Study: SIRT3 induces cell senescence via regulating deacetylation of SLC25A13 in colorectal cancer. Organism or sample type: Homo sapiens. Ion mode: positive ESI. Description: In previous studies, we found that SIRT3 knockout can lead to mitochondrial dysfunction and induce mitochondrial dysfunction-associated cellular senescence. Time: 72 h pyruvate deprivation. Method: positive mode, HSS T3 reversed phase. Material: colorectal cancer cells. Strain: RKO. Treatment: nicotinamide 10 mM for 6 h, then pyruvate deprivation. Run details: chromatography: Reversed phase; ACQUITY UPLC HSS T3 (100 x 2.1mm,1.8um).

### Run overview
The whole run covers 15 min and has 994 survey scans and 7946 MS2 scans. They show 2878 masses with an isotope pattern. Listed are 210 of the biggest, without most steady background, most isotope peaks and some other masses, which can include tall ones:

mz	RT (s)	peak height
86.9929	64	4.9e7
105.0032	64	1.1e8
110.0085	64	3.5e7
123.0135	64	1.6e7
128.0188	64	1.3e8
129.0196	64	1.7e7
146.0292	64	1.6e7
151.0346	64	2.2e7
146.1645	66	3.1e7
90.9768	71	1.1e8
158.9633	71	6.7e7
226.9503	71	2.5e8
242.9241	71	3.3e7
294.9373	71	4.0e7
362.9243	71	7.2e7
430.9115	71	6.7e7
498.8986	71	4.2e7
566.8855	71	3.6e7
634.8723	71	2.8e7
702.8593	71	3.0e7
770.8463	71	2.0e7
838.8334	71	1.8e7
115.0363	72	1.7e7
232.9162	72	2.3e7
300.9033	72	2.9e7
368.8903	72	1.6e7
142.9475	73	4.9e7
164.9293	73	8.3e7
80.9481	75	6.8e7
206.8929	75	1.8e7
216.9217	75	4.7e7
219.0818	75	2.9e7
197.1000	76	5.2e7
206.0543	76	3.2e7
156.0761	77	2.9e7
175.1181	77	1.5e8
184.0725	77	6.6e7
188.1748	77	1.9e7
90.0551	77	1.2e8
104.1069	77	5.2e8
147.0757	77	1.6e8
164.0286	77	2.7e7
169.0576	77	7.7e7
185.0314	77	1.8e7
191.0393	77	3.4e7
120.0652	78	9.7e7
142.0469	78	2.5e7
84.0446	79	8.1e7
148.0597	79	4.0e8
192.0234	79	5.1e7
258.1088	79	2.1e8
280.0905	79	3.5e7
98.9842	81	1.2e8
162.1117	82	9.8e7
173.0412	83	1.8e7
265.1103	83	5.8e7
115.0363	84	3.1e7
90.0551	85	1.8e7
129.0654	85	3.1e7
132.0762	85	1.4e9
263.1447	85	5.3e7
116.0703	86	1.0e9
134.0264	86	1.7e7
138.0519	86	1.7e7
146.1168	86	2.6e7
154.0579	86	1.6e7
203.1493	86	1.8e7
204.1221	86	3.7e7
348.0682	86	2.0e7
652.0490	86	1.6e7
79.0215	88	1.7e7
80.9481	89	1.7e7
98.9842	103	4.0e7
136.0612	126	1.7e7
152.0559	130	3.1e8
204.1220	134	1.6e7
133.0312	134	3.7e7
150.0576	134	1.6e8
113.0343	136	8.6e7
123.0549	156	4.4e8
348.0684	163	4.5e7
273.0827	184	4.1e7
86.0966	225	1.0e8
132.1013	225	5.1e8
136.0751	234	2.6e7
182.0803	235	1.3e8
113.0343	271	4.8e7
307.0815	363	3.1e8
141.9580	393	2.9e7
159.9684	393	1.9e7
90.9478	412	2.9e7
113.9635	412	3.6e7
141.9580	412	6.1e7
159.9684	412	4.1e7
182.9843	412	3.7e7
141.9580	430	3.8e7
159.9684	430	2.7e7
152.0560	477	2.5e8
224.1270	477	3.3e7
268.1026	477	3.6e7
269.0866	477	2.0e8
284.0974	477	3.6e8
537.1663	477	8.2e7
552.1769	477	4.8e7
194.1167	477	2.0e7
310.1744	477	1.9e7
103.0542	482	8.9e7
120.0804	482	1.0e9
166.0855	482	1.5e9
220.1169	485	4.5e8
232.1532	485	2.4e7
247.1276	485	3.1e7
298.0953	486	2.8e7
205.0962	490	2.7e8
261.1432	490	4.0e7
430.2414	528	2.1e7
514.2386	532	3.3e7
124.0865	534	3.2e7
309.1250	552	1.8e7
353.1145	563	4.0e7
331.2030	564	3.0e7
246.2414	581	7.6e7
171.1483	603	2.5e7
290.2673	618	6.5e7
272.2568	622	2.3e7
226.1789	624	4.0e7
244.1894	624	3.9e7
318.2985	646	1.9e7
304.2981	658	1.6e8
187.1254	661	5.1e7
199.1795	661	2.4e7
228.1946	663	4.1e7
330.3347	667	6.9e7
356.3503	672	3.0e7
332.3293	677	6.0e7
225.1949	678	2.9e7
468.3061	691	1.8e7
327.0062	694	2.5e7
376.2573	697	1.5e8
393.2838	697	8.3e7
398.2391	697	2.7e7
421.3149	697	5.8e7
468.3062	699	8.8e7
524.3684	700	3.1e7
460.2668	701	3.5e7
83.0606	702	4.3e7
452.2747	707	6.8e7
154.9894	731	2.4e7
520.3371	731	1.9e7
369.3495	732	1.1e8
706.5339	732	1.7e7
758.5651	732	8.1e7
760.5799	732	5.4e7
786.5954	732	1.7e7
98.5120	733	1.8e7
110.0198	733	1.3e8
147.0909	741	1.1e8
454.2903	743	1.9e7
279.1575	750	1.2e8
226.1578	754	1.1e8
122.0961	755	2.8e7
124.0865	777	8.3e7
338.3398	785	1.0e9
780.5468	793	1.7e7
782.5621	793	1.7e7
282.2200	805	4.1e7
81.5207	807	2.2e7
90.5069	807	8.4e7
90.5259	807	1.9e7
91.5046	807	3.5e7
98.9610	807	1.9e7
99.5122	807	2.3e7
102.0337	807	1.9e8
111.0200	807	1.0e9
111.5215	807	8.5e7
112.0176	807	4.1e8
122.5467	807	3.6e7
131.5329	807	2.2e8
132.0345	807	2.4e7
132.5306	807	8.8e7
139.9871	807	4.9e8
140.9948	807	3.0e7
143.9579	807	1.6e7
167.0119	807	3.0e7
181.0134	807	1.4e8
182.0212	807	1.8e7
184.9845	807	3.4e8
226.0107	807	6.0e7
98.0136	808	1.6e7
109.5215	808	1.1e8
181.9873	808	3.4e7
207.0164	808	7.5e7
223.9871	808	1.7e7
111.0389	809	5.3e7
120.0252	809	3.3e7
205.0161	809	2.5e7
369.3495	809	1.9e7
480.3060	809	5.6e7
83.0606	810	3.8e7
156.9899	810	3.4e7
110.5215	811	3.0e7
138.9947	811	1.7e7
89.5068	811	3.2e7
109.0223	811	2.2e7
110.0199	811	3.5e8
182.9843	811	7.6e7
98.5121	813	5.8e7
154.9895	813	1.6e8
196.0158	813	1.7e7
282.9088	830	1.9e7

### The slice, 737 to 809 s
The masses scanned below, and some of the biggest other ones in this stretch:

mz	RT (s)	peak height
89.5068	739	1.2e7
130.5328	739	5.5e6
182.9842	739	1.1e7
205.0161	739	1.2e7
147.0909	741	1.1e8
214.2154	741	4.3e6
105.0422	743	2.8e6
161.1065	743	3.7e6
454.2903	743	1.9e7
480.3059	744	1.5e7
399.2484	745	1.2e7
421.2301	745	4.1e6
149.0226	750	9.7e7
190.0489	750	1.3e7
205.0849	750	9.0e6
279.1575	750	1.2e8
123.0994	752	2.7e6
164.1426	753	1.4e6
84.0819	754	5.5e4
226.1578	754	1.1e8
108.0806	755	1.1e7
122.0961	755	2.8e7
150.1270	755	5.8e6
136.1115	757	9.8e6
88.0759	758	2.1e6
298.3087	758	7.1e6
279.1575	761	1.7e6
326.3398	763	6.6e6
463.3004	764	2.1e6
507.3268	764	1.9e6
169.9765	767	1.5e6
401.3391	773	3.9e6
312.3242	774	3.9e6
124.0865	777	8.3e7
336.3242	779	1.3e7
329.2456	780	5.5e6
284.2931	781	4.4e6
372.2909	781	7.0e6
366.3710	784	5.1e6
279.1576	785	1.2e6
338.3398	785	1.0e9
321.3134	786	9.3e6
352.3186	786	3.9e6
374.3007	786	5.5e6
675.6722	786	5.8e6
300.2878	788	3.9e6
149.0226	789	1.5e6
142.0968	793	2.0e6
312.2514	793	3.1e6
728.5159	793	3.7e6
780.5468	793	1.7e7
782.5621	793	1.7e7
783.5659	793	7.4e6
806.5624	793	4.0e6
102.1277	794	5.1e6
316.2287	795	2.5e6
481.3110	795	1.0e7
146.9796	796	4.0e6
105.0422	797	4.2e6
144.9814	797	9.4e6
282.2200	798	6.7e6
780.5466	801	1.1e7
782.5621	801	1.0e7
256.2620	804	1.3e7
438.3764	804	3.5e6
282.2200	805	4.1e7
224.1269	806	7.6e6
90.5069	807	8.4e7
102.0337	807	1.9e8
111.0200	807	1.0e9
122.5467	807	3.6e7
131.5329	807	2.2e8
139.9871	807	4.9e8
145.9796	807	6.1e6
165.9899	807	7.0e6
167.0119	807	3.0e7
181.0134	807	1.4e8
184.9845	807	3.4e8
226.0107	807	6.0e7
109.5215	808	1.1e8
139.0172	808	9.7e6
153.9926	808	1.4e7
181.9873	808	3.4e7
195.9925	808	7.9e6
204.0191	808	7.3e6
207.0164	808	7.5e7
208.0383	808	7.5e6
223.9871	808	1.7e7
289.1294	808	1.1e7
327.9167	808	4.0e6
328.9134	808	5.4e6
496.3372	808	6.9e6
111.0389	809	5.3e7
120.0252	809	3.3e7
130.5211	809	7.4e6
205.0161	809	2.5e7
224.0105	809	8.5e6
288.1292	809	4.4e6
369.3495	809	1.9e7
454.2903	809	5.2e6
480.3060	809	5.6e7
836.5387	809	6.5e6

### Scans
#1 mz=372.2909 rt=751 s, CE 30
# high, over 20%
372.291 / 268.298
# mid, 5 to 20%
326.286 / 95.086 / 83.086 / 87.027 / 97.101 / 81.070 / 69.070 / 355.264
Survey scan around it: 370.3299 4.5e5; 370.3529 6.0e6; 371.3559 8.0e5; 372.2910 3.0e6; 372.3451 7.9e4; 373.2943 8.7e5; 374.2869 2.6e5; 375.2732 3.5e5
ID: Likely formula C21H41NO2S ([M+H]+, ion C21H42NO2S+). Class: Carboxylic acids and derivatives.
Peak formulas, by exact mass: m/z 69.070 C5H9+ | m/z 81.070 C6H9+ | m/z 83.086 C6H11+ | m/z 87.027 C4H7S+ | m/z 95.086 C7H11+ | m/z 97.101 C7H13+ | m/z 268.298 C18H38N+ (C3H4O2S lost) | m/z 372.291 C21H42NO2S+ precursor
Possible structures for C21H41NO2S [M+H]+ (probability): CCCCCCCCCCCCCCCCCC1NC(C(=O)O)CS1 (in silico): 0.20 | not listed: 0.80

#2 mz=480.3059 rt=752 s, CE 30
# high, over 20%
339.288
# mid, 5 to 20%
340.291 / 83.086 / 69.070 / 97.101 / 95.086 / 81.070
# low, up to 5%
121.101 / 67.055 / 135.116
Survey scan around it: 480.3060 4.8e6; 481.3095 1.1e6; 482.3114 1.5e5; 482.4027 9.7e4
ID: Fragments are those of a lysophosphatidylethanolamine. Mass fits LPE 18:1, C23H46NO7P, as [M+H]+. The chain is known only by its carbons and double bonds.
Peak formulas, by exact mass: m/z 69.070 C5H9+ | m/z 81.070 C6H9+ | m/z 83.086 C6H11+ | m/z 95.086 C7H11+ | m/z 97.101 C7H13+ | m/z 121.101 C9H13+ | m/z 339.288 C21H39O3+ (C2H8NO4P lost)

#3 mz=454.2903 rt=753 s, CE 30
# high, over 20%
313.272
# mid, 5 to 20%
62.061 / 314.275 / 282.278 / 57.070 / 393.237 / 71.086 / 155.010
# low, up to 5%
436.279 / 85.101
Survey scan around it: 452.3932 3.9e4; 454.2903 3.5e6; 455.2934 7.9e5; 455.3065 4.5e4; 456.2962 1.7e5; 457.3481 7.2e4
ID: Level 3: LPE 16:0 | C21H44NO7P | [M+H]+. Branching and the place of the chain on the backbone are not determined.
Peak formulas, by exact mass: m/z 57.070 C4H9+ | m/z 62.061 C2H8NO+ | m/z 71.086 C5H11+ | m/z 155.010 C3H8O5P+ | m/z 282.278 C18H36NO+ (C3H9O6P lost) | m/z 313.272 C19H37O3+ (C2H8NO4P lost)

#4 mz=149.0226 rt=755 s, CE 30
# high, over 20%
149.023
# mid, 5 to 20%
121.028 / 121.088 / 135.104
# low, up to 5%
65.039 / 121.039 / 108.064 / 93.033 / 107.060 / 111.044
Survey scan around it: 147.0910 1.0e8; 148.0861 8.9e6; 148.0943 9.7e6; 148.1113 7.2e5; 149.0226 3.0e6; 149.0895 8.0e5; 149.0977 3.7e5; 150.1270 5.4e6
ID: The ion is C8H5O3+.
Peak formulas, by exact mass: m/z 65.039 C5H5+ (C3O3 lost) | m/z 93.033 C6H5O+ (C2O2 lost) | m/z 121.028 C7H5O2+ (CO lost) | m/z 149.023 C8H5O3+ precursor

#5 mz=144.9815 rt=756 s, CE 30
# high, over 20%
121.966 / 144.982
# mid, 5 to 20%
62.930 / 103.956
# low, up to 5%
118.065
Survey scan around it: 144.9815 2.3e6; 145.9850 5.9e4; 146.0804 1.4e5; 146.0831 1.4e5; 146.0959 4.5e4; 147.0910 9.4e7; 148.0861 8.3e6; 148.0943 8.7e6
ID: Reads as inorganic or metal-containing ion.

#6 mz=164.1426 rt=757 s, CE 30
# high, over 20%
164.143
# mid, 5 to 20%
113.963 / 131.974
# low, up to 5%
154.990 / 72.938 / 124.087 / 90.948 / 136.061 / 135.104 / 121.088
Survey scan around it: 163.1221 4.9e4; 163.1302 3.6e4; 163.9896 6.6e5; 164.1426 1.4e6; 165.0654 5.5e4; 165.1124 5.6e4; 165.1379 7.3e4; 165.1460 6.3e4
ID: Reads as inorganic or metal-containing ion.

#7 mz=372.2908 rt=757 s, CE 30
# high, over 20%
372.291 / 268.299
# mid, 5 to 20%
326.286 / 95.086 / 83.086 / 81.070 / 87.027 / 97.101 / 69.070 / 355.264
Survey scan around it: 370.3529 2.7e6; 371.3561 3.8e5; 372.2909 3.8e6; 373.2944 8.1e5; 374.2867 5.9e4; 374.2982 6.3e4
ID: Likely formula C21H41NO2S ([M+H]+, ion C21H42NO2S+). Class: Carboxylic acids and derivatives.
Peak formulas, by exact mass: m/z 69.070 C5H9+ | m/z 81.070 C6H9+ | m/z 83.086 C6H11+ | m/z 87.027 C4H7S+ | m/z 95.086 C7H11+ | m/z 97.101 C7H13+ | m/z 268.299 C18H38N+ (C3H4O2S lost) | m/z 372.291 C21H42NO2S+ precursor
Possible structures for C21H41NO2S [M+H]+ (probability): CCCCCCCCCCCCCCCCCC1NC(C(=O)O)CS1 (in silico): 0.20 | not listed: 0.80

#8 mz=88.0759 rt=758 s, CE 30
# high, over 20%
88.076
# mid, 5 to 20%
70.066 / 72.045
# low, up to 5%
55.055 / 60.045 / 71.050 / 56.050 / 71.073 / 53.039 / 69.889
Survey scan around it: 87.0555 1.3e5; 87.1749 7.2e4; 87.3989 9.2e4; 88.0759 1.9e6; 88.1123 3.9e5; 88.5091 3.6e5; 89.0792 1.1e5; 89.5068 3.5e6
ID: Likely formula C4H9NO ([M+H]+, ion C4H10NO+).
Peak formulas, by exact mass: m/z 56.050 C3H6N+ (CH4O lost) | m/z 60.045 C2H6NO+ (C2H4 lost) | m/z 70.066 C4H8N+ (H2O lost) | m/z 71.050 C4H7O+ (NH3 lost) | m/z 72.045 C3H6NO+ (CH4 lost) | m/z 88.076 C4H10NO+ precursor
Possible structures for C4H9NO [M+H]+ (probability): Dimethylacetamide, CC(=O)N(C)C: 0.32 | Isobutyramide, CC(C)C(N)=O: 0.13 | Butyramide, CCCC(N)=O: 0.07 | 2-methylazetidin-2-ol, CC1(O)CCN1: 0.06 | 2-amino-2-methylcyclopropan-1-ol, CC1(N)CC1O: 0.04 | not listed: 0.38

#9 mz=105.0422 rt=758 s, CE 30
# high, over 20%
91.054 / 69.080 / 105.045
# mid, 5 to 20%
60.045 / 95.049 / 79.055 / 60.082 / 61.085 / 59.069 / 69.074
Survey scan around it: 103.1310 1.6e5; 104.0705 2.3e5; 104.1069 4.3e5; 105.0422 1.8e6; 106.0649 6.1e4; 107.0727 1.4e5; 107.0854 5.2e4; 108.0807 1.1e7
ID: Fragments with one fitting formula: 60.045 C2H6NO+. No confident formula. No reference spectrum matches.

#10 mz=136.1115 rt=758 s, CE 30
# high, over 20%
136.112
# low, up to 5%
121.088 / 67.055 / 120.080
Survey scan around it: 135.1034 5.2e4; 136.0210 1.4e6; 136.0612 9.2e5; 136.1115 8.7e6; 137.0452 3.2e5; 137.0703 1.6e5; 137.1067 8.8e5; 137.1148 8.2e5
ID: The ion is C9H14N+.
Peak formulas, by exact mass: m/z 67.055 C5H7+ (C4H7N lost) | m/z 120.080 C8H10N+ (CH4 lost) | m/z 121.088 C8H11N+• | m/z 136.112 C9H14N+ precursor

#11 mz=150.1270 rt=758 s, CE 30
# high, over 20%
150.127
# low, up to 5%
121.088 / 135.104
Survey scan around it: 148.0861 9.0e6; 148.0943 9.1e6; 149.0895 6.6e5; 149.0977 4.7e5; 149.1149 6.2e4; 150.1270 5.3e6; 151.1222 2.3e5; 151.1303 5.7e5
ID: The ion is C10H16N+.
Peak formulas, by exact mass: m/z 121.088 C8H11N+• | m/z 135.104 C9H13N+• | m/z 150.127 C10H16N+ precursor

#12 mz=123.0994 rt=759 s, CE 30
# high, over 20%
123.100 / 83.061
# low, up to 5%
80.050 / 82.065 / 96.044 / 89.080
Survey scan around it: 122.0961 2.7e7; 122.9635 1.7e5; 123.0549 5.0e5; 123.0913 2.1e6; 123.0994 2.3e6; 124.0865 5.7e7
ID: No confident formula. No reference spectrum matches. The spectrum may be mixed.

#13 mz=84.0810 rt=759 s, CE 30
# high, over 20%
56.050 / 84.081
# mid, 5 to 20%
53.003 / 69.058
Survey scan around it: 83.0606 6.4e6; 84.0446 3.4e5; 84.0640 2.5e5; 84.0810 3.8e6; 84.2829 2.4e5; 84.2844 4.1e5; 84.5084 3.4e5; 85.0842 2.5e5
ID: Tentative composition C5H10N+.
Peak formulas, by exact mass: m/z 56.050 C3H6N+ (C2H4 lost) | m/z 84.081 C5H10N+ precursor

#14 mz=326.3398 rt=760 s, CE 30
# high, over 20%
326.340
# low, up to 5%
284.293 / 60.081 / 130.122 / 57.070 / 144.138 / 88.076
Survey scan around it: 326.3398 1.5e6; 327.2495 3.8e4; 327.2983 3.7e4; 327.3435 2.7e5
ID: Likely formula C21H43NO ([M+H]+, ion C21H44NO+). Class: Fatty Acyls.
Peak formulas, by exact mass: m/z 57.070 C4H9+ | m/z 60.081 C3H10N+ | m/z 88.076 C4H10NO+ | m/z 130.122 C7H16NO+ (C14H28 lost) | m/z 144.138 C8H18NO+ (C13H26 lost) | m/z 284.293 C18H38NO+ (C3H6 lost) | m/z 326.340 C21H44NO+ precursor
Possible structures for C21H43NO [M+H]+ (probability): N-propan-2-yloctadecanamide, CCCCCCCCCCCCCCCCCC(=O)NC(C)C: 0.11 | N-propyloctadecanamide, CCCCCCCCCCCCCCCCCC(=O)NCCC: 0.09 | N-ethyl-N-methyloctadecanamide, CCCCCCCCCCCCCCCCCC(=O)N(C)CC: 0.05 | not listed: 0.75

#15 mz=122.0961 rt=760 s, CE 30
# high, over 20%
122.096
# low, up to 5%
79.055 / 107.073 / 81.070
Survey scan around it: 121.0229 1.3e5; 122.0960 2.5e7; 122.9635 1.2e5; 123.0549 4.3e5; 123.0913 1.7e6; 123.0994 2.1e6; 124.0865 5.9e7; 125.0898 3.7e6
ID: The ion is C8H12N+.
Peak formulas, by exact mass: m/z 79.055 C6H7+ (C2H5N lost) | m/z 81.070 C6H9+ (C2H3N lost) | m/z 107.073 C7H9N+• | m/z 122.096 C8H12N+ precursor

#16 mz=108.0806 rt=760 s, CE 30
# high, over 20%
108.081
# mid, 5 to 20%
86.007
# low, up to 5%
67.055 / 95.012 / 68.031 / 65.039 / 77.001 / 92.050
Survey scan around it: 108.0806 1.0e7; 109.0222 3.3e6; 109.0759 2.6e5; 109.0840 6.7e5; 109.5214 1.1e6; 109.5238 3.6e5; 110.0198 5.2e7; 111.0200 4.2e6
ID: The ion is C7H10N+. A better scan would help confirm this.

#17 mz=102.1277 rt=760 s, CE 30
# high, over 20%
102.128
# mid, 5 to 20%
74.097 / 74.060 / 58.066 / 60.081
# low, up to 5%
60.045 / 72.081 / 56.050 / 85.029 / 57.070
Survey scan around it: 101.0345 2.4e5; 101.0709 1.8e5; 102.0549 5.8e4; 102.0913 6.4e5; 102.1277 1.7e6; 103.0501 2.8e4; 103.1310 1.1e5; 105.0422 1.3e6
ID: [M+H]+ of C6H15N, probably Triethylamine, CCN(CC)CC. Class: Organonitrogen compounds.
Peak formulas, by exact mass: m/z 57.070 C4H9+ (C2H7N lost) | m/z 58.066 C3H8N+ (C3H8 lost) | m/z 60.081 C3H10N+ (C3H6 lost) | m/z 72.081 C4H10N+ (C2H6 lost) | m/z 74.097 C4H12N+ (C2H4 lost) | m/z 102.128 C6H16N+ precursor
Possible structures for C6H15N [M+H]+ (probability): Triethylamine, CCN(CC)CC: 0.74 | not listed: 0.26

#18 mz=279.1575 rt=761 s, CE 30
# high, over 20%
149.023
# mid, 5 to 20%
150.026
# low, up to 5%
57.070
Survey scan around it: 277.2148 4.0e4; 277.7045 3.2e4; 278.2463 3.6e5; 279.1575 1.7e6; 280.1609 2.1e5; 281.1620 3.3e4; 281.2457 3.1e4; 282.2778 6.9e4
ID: [M+H]+ of C16H22O4; a weak lead is Dibutyl phthalate, CCCCOC(=O)c1ccccc1C(=O)OCCCC or something close to it. Class: Benzene and substituted derivatives.
Peak formulas, by exact mass: m/z 57.070 C4H9+ | m/z 149.023 C8H5O3+ (C8H18O lost)

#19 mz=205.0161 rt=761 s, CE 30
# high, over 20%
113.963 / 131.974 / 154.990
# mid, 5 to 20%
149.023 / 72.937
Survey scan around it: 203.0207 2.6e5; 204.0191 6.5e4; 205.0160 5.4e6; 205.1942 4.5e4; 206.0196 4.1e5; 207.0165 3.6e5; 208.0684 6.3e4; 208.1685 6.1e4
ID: Reads as inorganic or metal-containing ion.

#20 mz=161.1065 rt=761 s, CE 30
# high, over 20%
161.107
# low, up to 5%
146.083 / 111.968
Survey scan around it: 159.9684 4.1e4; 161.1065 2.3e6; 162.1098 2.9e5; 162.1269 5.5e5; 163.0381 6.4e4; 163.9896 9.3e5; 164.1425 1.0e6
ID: Likely formula C10H12N2 ([M+H]+, ion C10H13N2+).
Peak formulas, by exact mass: m/z 146.083 C9H10N2+• | m/z 161.107 C10H13N2+ precursor

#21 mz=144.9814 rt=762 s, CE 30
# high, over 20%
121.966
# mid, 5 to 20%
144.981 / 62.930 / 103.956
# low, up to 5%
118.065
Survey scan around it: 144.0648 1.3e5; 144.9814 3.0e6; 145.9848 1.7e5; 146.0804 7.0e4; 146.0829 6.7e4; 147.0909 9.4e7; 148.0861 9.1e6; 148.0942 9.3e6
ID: Reads as inorganic or metal-containing ion.

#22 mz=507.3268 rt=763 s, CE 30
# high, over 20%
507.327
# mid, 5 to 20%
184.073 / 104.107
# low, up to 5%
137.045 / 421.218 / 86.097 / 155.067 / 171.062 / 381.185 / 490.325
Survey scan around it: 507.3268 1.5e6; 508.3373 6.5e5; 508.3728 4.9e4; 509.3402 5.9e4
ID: Fragments with one fitting formula: 137.045 C5H5N4O+, 104.107 C5H14NO+, 86.097 C5H12N+. Possible markers: 104.107 (choline). No confident formula. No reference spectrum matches.

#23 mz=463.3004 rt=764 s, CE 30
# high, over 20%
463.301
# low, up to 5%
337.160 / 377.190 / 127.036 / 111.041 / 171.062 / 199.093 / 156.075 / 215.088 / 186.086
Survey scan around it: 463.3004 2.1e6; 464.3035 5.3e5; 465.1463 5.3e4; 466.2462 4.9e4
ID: Likely formula C25H44O6 ([M+Na]+, ion C25H44NaO6+).
Peak formulas, by exact mass: m/z 111.041 C4H8NaO2+ | m/z 127.036 C4H8NaO3+ | m/z 171.062 C6H12NaO4+ | m/z 199.093 C8H16NaO4+ | m/z 215.088 C8H16NaO5+ | m/z 463.301 C25H44NaO6+ precursor
Possible structures for C25H44O6 [M+Na]+ (probability): CCCCCCC(C)(C)c1ccc(OCCOCCOCCOCCOCCO)cc1: 0.23 | CCC(C)(C)CC(C)(C)c1ccc(OCCOCCOCCOCCOCCO)cc1 (in silico): 0.03 | not listed: 0.74

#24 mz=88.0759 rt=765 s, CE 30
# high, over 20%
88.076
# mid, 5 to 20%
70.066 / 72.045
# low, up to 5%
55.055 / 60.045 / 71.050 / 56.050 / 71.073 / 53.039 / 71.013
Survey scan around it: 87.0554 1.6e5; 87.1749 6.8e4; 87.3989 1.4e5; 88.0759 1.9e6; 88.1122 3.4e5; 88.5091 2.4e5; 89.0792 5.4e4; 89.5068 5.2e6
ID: Likely formula C4H9NO ([M+H]+, ion C4H10NO+).
Peak formulas, by exact mass: m/z 53.039 C4H5+ (H2O + NH3 lost) | m/z 56.050 C3H6N+ (CH4O lost) | m/z 60.045 C2H6NO+ (C2H4 lost) | m/z 70.066 C4H8N+ (H2O lost) | m/z 71.050 C4H7O+ (NH3 lost) | m/z 72.045 C3H6NO+ (CH4 lost) | m/z 88.076 C4H10NO+ precursor
Possible structures for C4H9NO [M+H]+ (probability): Dimethylacetamide, CC(=O)N(C)C: 0.32 | Isobutyramide, CC(C)C(N)=O: 0.13 | Butyramide, CCCC(N)=O: 0.07 | 2-methylazetidin-2-ol, CC1(O)CCN1: 0.06 | 2-amino-2-methylcyclopropan-1-ol, CC1(N)CC1O: 0.04 | not listed: 0.38

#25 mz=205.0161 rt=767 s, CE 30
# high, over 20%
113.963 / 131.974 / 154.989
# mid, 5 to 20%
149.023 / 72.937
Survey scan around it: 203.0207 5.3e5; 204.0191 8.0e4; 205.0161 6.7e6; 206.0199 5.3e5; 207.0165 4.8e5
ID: Reads as inorganic or metal-containing ion.

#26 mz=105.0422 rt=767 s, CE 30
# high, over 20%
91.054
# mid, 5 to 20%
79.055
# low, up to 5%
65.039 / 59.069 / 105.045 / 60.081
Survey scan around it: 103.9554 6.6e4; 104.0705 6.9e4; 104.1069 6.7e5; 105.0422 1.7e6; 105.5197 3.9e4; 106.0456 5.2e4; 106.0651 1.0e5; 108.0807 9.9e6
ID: No confident formula. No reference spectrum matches.

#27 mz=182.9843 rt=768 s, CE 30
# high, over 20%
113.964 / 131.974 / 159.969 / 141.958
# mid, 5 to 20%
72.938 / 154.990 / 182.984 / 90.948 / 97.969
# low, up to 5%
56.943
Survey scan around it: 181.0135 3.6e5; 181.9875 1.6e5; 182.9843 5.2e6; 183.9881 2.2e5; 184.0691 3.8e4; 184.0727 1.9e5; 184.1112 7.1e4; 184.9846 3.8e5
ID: Reads as inorganic or metal-containing ion.

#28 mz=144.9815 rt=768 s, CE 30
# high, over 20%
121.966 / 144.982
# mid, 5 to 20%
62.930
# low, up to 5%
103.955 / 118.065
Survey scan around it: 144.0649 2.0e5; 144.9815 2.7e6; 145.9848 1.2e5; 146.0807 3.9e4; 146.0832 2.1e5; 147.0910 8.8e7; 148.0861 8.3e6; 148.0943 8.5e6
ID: Reads as inorganic or metal-containing ion.

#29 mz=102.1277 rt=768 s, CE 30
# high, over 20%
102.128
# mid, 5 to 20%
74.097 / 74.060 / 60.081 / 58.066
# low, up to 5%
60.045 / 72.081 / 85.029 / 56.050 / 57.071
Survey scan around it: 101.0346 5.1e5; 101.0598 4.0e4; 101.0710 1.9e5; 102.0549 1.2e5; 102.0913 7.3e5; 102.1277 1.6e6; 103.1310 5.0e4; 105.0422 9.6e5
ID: [M+H]+ of C6H15N, probably Triethylamine, CCN(CC)CC. Class: Organonitrogen compounds.
Peak formulas, by exact mass: m/z 57.071 C4H9+ (C2H7N lost) | m/z 58.066 C3H8N+ (C3H8 lost) | m/z 60.081 C3H10N+ (C3H6 lost) | m/z 72.081 C4H10N+ (C2H6 lost) | m/z 74.097 C4H12N+ (C2H4 lost) | m/z 102.128 C6H16N+ precursor
Possible structures for C6H15N [M+H]+ (probability): Triethylamine, CCN(CC)CC: 0.73 | not listed: 0.27

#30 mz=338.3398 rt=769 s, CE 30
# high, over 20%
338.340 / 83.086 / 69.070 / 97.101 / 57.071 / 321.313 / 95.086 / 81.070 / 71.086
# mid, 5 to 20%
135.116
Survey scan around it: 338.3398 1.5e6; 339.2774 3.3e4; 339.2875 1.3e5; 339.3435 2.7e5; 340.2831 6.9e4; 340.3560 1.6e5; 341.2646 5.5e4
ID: Tentatively the lipid FA 22:1 amide (C22H43NO, [M+H]+).
Peak formulas, by exact mass: m/z 57.071 C4H9+ | m/z 69.070 C5H9+ | m/z 71.086 C5H11+ | m/z 81.070 C6H9+ | m/z 83.086 C6H11+ | m/z 95.086 C7H11+ | m/z 97.101 C7H13+ | m/z 135.116 C10H15+ | m/z 338.340 C22H44NO+ precursor

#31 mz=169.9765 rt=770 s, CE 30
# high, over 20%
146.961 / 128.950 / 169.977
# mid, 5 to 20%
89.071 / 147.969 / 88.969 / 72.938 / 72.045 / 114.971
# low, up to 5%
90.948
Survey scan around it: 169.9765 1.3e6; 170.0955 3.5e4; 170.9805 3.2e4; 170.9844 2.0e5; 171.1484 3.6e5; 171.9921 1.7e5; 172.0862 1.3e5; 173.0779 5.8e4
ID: Reads as inorganic or metal-containing ion.

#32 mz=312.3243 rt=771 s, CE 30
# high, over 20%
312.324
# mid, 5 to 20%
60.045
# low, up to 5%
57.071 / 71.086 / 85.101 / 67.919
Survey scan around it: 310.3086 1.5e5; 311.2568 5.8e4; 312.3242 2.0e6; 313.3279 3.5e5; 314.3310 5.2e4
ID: [M+H]+ of C20H41NO; a weak lead is N-octadecylacetamide, CCCCCCCCCCCCCCCCCCNC(C)=O or something close to it.
Peak formulas, by exact mass: m/z 57.071 C4H9+ | m/z 60.045 C2H6NO+ | m/z 71.086 C5H11+ | m/z 85.101 C6H13+ | m/z 312.324 C20H42NO+ precursor

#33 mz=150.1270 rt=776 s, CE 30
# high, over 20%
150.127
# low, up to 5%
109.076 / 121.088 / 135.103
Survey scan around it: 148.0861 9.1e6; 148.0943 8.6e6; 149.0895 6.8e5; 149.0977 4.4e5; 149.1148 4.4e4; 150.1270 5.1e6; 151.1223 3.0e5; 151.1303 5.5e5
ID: The ion is C10H16N+.

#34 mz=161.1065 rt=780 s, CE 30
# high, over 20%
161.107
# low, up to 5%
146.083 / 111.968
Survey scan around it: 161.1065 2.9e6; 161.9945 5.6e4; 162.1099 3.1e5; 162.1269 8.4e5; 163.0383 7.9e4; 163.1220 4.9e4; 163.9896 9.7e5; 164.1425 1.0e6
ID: Likely formula C10H12N2 ([M+H]+, ion C10H13N2+).
Peak formulas, by exact mass: m/z 146.083 C9H10N2+• | m/z 161.107 C10H13N2+ precursor

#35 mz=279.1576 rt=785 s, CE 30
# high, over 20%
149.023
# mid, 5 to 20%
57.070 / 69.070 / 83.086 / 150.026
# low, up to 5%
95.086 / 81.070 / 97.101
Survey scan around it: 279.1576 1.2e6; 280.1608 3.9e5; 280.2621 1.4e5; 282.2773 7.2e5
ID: Likely formula C16H22O4 ([M+H]+, ion C16H23O4+). Class: Benzene and substituted derivatives.
Peak formulas, by exact mass: m/z 57.070 C4H9+ | m/z 69.070 C5H9+ | m/z 81.070 C6H9+ (C10H14O4 lost) | m/z 83.086 C6H11+ (C10H12O4 lost) | m/z 95.086 C7H11+ (C9H12O4 lost) | m/z 149.023 C8H5O3+ (C8H18O lost)

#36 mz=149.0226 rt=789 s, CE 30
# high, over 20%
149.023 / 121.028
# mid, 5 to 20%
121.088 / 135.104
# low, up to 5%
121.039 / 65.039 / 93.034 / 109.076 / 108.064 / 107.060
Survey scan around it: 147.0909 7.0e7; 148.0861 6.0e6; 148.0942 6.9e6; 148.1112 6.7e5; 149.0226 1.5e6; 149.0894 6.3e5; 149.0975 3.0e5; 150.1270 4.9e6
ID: The ion is C8H5O3+. Possibly formed in the source.

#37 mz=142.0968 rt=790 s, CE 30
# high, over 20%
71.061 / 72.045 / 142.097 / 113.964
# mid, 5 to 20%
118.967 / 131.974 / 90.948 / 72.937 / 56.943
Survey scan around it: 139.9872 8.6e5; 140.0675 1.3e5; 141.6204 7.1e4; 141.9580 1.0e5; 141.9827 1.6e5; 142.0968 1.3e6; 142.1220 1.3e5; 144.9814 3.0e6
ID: The ion is C6H12N3O+.
Peak formulas, by exact mass: m/z 71.061 C3H7N2+ (C3H5NO lost) | m/z 72.045 C3H6NO+ (C3H6N2 lost) | m/z 142.097 C6H12N3O+ precursor

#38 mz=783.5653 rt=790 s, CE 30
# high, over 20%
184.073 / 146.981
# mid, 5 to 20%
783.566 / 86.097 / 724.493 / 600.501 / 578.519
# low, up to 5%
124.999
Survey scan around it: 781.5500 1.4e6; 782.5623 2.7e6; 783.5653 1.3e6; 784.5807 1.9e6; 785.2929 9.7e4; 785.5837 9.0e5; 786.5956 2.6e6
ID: The ion is C42H82NNaO8P+. Class: Glycerophospholipids. The selected precursor is its M+1 isotope peak.

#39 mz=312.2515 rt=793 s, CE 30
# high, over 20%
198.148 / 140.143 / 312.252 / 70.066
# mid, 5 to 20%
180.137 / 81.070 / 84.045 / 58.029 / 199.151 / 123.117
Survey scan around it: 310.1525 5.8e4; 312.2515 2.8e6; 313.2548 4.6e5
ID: Tentative composition C18H34NO3+.
Peak formulas, by exact mass: m/z 58.029 C2H4NO+ | m/z 70.066 C4H8N+ | m/z 81.070 C6H9+ | m/z 84.045 C4H6NO+ | m/z 123.117 C9H15+ (C9H19NO3 lost) | m/z 140.143 C9H18N+ (C9H16O3 lost) | m/z 180.137 C11H18NO+ (C7H16O2 lost) | m/z 198.148 C11H20NO2+ (C7H14O lost) | m/z 312.252 C18H34NO3+ precursor

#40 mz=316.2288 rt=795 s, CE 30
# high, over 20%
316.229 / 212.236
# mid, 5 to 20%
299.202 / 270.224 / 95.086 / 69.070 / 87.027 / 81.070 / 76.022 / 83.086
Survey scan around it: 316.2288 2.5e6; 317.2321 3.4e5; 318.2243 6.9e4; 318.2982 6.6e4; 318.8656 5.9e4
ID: Likely formula C17H33NO2S ([M+H]+, ion C17H34NO2S+). Class: Carboxylic acids and derivatives.
Peak formulas, by exact mass: m/z 69.070 C5H9+ | m/z 76.022 C2H6NS+ | m/z 81.070 C6H9+ | m/z 83.086 C6H11+ | m/z 87.027 C4H7S+ | m/z 95.086 C7H11+ | m/z 212.236 C14H30N+ (C3H4O2S lost) | m/z 270.224 C16H32NS+ (CH2O2 lost) | m/z 299.202 C17H31O2S+ (NH3 lost) | m/z 316.229 C17H34NO2S+ precursor
Possible structures for C17H33NO2S [M+H]+ (probability): 2-tridecyl-1,3-thiazolidine-4-carboxylic acid, CCCCCCCCCCCCCC1NC(C(=O)O)CS1: 0.42 | not listed: 0.58

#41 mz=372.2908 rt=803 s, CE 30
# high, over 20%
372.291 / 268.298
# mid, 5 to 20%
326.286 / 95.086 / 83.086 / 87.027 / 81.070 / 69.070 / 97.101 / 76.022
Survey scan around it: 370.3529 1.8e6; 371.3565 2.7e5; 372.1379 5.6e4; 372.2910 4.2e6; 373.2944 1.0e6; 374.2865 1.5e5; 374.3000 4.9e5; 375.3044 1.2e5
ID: Likely formula C21H41NO2S ([M+H]+, ion C21H42NO2S+). Class: Carboxylic acids and derivatives.
Peak formulas, by exact mass: m/z 69.070 C5H9+ | m/z 76.022 C2H6NS+ | m/z 81.070 C6H9+ | m/z 83.086 C6H11+ | m/z 87.027 C4H7S+ | m/z 95.086 C7H11+ | m/z 97.101 C7H13+ | m/z 268.298 C18H38N+ (C3H4O2S lost) | m/z 372.291 C21H42NO2S+ precursor
Possible structures for C21H41NO2S [M+H]+ (probability): CCCCCCCCCCCCCCCCCC1NC(C(=O)O)CS1 (in silico): 0.20 | not listed: 0.80

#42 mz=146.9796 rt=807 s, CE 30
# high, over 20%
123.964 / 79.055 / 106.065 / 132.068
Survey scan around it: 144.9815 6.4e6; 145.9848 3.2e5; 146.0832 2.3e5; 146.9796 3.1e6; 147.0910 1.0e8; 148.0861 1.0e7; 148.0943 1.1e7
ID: Reads as inorganic or metal-containing ion. A better scan would help confirm this. The spectrum may be mixed.

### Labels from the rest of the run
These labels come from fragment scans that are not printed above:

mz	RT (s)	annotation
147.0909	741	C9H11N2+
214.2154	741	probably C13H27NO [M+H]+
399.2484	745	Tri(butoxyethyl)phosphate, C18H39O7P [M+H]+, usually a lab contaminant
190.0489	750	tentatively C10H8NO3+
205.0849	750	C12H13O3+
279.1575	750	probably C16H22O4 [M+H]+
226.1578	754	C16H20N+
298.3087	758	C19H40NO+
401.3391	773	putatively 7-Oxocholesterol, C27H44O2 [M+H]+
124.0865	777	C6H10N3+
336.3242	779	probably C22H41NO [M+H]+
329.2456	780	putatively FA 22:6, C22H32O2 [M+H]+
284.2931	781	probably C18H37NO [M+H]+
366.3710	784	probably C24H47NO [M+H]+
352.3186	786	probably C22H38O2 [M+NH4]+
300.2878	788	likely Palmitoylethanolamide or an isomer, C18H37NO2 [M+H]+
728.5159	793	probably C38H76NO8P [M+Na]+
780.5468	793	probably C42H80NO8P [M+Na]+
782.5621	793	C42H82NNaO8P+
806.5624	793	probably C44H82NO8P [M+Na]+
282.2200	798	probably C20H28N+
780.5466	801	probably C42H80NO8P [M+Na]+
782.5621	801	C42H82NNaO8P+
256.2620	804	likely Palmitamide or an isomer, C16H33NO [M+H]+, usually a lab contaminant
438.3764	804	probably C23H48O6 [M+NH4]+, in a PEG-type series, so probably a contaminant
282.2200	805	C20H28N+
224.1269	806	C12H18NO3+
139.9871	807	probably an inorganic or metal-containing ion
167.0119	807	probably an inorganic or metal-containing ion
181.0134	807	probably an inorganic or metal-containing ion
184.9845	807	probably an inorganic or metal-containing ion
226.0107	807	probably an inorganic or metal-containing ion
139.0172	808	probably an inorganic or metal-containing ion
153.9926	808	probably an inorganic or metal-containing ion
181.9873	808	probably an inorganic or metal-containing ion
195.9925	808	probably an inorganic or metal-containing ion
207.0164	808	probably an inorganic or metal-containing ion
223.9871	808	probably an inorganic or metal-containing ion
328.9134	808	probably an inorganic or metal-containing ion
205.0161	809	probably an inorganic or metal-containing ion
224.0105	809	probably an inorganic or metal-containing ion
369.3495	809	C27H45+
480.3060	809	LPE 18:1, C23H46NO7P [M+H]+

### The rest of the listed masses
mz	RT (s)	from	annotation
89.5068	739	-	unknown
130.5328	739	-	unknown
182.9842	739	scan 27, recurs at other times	probably an inorganic or metal-containing ion (perhaps background, or a peak's tail)
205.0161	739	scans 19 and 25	probably an inorganic or metal-containing ion
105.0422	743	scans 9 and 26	unknown
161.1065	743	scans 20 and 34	probably C10H12N2 [M+H]+
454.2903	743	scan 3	LPE 16:0, C21H44NO7P [M+H]+
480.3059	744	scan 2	LPE 18:1, C23H46NO7P [M+H]+
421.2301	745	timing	probably [M+Na]+ of the molecule that gives 399.2484 (Tri(butoxyethyl)phosphate), usually a lab contaminant
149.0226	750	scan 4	C8H5O3+
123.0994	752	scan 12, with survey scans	probably an isotope peak of 122.0961
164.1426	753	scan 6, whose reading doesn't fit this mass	unknown
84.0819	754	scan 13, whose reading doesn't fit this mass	unknown
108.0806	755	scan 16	probably C7H10N+
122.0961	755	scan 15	C8H12N+
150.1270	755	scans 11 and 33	C10H16N+
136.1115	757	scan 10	C9H14N+
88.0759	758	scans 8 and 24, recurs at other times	probably C4H9NO [M+H]+ (perhaps background, or a peak's tail)
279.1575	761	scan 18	tentatively Dibutyl phthalate or an isomer, C16H22O4 [M+H]+, usually a lab contaminant
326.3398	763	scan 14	probably C21H43NO [M+H]+
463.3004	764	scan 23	probably C25H44O6 [M+Na]+
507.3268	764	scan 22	unknown
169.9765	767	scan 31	probably an inorganic or metal-containing ion
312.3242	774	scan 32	tentatively N-octadecylacetamide or an isomer, C20H41NO [M+H]+
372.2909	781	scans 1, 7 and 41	probably C21H41NO2S [M+H]+
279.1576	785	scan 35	probably C16H22O4 [M+H]+
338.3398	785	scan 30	tentatively FA 22:1 amide, C22H43NO [M+H]+, usually a lab contaminant
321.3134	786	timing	probably [M+H-NH3]+ of the molecule that gives 338.3398 (tentatively FA 22:1 amide), usually a lab contaminant
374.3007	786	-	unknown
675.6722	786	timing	probably [2M+H]+ of the molecule that gives 338.3398 (tentatively FA 22:1 amide), usually a lab contaminant
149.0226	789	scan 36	probably C8H5O3+
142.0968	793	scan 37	C6H12N3O+
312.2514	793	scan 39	tentatively C18H34NO3+
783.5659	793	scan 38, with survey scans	probably an isotope peak of 782.5621
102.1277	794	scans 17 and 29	likely Triethylamine, C6H15N [M+H]+, usually a lab contaminant
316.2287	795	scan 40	probably C17H33NO2S [M+H]+
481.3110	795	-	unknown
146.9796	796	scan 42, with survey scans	probably an isotope peak of 144.9814
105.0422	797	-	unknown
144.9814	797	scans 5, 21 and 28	probably an inorganic or metal-containing ion
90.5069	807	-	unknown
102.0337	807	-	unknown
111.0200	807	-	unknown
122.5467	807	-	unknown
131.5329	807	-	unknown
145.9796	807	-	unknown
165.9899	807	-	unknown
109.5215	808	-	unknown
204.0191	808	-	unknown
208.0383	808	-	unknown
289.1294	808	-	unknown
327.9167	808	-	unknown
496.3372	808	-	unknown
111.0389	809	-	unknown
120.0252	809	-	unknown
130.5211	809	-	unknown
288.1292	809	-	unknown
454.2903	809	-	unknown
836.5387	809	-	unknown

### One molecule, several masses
- At 745 s, 2 masses probably come from one molecule, Tri(butoxyethyl)phosphate (C18H39O7P), usually a lab contaminant: 399.2484 [M+H]+ and 421.2301 [M+Na]+.
- At 785 s, 3 masses probably come from one molecule, tentatively FA 22:1 amide (C22H43NO), usually a lab contaminant: 338.3398 [M+H]+, 675.6722 [2M+H]+ and 321.3134 [M+H-NH3]+.